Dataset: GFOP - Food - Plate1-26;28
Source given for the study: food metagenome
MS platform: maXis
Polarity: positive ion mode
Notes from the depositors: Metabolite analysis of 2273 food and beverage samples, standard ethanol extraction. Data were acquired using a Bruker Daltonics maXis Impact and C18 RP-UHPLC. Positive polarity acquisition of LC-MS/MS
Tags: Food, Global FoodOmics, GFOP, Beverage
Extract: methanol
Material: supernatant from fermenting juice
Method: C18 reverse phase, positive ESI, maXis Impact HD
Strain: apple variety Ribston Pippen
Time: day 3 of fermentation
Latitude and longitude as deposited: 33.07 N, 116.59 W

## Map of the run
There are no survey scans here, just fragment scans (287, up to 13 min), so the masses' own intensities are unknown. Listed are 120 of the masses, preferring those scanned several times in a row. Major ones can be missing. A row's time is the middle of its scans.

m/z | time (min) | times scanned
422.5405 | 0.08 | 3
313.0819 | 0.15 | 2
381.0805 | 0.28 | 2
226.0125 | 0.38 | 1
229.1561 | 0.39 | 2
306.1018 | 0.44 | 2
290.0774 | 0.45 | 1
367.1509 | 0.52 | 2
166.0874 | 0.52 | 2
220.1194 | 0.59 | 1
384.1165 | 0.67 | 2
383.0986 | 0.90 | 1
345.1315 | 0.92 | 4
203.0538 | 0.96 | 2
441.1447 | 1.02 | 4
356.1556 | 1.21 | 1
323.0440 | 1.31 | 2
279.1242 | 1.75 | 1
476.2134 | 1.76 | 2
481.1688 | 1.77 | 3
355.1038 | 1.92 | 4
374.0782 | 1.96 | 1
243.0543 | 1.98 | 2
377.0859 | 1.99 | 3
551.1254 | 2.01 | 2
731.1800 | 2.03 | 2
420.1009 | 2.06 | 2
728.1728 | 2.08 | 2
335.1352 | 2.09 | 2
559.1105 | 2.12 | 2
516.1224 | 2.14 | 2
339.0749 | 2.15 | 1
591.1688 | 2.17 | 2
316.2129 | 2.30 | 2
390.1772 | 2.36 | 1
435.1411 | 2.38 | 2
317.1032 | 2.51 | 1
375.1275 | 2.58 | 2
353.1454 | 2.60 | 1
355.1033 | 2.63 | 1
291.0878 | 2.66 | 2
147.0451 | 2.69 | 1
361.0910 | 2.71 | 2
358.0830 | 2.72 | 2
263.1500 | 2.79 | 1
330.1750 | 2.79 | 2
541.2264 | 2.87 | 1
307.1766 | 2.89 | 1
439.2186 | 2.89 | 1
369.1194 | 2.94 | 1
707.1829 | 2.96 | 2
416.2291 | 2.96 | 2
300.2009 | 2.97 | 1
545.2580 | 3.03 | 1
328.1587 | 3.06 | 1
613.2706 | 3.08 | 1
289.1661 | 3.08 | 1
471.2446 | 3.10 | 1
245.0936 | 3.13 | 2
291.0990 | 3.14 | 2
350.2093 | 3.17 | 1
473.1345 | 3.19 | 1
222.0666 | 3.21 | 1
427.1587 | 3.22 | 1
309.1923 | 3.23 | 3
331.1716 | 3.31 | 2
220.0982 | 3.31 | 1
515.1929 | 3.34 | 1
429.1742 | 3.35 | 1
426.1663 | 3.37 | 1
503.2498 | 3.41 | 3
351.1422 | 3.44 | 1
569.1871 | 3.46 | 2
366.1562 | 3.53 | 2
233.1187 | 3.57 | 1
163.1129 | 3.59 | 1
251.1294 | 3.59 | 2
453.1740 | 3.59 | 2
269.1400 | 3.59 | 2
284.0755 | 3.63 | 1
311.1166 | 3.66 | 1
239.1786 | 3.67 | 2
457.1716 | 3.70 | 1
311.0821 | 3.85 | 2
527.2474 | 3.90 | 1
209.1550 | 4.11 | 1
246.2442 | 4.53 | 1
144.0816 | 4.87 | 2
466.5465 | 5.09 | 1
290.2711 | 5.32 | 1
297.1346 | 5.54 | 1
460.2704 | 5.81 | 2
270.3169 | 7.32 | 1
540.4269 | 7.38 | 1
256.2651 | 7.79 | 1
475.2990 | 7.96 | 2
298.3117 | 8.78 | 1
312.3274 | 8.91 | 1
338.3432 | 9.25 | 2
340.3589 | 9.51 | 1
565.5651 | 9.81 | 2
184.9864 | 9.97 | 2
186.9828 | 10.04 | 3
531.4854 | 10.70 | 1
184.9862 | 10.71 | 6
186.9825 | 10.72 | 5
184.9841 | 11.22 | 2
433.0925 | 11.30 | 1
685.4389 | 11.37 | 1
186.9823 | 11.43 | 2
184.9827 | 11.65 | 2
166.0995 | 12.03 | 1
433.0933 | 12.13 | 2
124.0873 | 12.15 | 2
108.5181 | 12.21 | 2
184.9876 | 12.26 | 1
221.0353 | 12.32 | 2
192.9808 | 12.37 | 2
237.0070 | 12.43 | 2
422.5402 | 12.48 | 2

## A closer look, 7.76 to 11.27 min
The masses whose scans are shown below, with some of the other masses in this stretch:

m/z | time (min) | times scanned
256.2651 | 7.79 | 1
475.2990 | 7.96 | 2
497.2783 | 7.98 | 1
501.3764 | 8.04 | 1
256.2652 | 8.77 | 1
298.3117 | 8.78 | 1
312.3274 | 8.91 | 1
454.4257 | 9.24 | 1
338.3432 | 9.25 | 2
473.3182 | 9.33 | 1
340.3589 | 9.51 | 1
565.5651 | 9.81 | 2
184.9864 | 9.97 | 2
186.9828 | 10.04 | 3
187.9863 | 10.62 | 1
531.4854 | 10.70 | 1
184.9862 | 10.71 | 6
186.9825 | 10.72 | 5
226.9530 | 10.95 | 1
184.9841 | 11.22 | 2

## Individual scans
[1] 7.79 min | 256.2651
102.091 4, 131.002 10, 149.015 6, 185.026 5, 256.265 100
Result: Ion formula C16H34NO+; adduct and structure open. A better scan would help confirm this.

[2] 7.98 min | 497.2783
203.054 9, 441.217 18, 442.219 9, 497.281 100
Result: Tentative composition C28H43NaO4P+. Another ion of the same compound would help confirm this.

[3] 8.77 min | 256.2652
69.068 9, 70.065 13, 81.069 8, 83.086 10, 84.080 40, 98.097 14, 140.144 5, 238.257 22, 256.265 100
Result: Tentative composition C16H34NO+. A better scan would help confirm this.

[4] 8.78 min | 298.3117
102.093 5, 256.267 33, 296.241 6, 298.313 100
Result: C19H40NO+; most likely C19H39NO as [M+H]+. No structure assigned.

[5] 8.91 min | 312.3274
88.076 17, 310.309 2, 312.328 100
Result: C20H42NO+; most likely C20H41NO as [M+H]+. No structure assigned.
Structure candidates for C20H41NO [M+H]+, most likely first: 4-hexadecylmorpholine, CCCCCCCCCCCCCCCCN1CCOCC1, p=20%; none of these, p=80%
Assigned peaks: 88.076 = C4H10NO+; 312.328 = C20H42NO+ precursor

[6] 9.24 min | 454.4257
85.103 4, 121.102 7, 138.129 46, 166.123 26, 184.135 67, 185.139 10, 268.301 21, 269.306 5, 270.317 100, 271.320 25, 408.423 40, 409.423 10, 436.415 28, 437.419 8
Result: Tentatively 10-(octadecylamino)-10-oxodecanoic acid, CCCCCCCCCCCCCCCCCCNC(=O)CCCCCCCCC(=O)O or a related isomer (C28H55NO3, [M+H]+).
Assigned peaks: 121.102 = C9H13+; 138.129 = C9H16N+; 166.123 = C10H16NO+; 184.135 = C10H18NO2+; 268.301 = C18H38N+ (C10H18O3 lost); 270.317 = C18H40N+ (C10H16O3 lost); 408.423 = C27H54NO+ (CH2O2 lost); 436.415 = C28H54NO2+ (H2O lost)

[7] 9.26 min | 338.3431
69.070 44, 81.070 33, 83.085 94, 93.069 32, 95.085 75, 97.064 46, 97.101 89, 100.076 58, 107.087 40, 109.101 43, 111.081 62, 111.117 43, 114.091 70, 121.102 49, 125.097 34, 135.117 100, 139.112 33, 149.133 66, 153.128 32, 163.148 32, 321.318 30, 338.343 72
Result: C22H44NO+; most likely C22H43NO as [M+H]+. No structure assigned. Class: Fatty Acyls.
Assigned peaks: 69.070 = C5H9+; 81.070 = C6H9+; 83.085 = C6H11+; 97.064 = C6H9O+; 97.101 = C7H13+; 100.076 = C5H10NO+; 107.087 = C8H11+; 109.101 = C8H13+; 111.081 = C7H11O+; 111.117 = C8H15+; 114.091 = C6H12NO+; 121.102 = C9H13+; 125.097 = C8H13O+; 135.117 = C10H15+; 139.112 = C9H15O+ (C13H29N lost); 149.133 = C11H17+; 153.128 = C10H17O+ (C12H27N lost); 321.318 = C22H41O+ (NH3 lost); 338.343 = C22H44NO+ precursor

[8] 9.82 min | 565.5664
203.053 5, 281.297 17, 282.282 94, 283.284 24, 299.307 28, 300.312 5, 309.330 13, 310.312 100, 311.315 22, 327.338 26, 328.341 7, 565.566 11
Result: Likely N-[2-(hexadecanoylamino)ethyl]octadecanamide, CCCCCCCCCCCCCCCCCC(=O)NCCNC(=O)CCCCCCCCCCCCCCC or a close isomer (C36H72N2O2, [M+H]+). Class: Fatty Acyls.
Assigned peaks: 281.297 = C18H37N2+; 282.282 = C18H36NO+; 299.307 = C18H39N2O+; 310.312 = C20H40NO+; 327.338 = C20H43N2O+; 565.566 = C36H73N2O2+ precursor

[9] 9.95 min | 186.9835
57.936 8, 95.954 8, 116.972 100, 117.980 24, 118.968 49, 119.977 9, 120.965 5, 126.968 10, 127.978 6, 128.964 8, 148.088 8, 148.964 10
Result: Likely inorganic or metal-containing ion.

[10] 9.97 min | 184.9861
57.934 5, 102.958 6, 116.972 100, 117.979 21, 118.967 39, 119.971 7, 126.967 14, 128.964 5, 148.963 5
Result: Likely inorganic or metal-containing ion.

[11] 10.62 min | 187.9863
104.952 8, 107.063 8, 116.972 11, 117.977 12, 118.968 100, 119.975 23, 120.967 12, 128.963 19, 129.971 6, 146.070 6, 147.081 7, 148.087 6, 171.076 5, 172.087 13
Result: Likely inorganic or metal-containing ion.

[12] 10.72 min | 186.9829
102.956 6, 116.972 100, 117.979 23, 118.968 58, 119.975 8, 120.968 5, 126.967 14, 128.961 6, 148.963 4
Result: Likely inorganic or metal-containing ion.

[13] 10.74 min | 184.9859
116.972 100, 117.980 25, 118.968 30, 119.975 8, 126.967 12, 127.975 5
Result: Likely inorganic or metal-containing ion.

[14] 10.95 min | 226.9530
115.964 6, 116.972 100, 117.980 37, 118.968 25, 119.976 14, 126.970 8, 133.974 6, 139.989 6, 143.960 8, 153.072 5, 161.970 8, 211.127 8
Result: Likely salt cluster ion.

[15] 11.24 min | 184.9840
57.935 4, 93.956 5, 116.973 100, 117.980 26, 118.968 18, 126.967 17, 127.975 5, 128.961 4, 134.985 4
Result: Likely inorganic or metal-containing ion.

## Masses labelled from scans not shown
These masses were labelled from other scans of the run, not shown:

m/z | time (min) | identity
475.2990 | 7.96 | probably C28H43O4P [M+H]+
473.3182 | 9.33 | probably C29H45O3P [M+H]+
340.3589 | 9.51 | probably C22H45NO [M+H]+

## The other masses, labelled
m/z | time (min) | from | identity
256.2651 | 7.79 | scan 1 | probably C16H34NO+
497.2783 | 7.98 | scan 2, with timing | probably [M+Na]+ of the molecule that gives 475.2990 (C28H43O4P)
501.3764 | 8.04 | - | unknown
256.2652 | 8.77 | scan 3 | tentatively C16H34NO+
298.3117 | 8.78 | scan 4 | probably C19H39NO [M+H]+
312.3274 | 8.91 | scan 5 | probably C20H41NO [M+H]+
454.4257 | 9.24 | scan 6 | tentatively 10-(octadecylamino)-10-oxodecanoic acid or an isomer, C28H55NO3 [M+H]+, usually a lab contaminant
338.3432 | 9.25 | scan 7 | probably C22H43NO [M+H]+
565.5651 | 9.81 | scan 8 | likely N-[2-(hexadecanoylamino)ethyl]octadecanamide or an isomer, C36H72N2O2 [M+H]+, usually a lab contaminant
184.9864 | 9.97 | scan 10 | probably an inorganic or metal-containing ion
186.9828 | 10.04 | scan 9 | probably an inorganic or metal-containing ion
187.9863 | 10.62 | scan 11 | probably an inorganic or metal-containing ion
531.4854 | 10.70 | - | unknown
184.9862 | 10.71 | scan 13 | probably an inorganic or metal-containing ion
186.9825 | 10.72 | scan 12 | probably an inorganic or metal-containing ion
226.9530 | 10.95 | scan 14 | probably a salt cluster ion
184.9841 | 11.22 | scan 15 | probably an inorganic or metal-containing ion

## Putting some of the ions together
- At 7.96 min, 2 masses probably come from one molecule, C28H43O4P: 475.2990 [M+H]+ and 497.2783 [M+Na]+.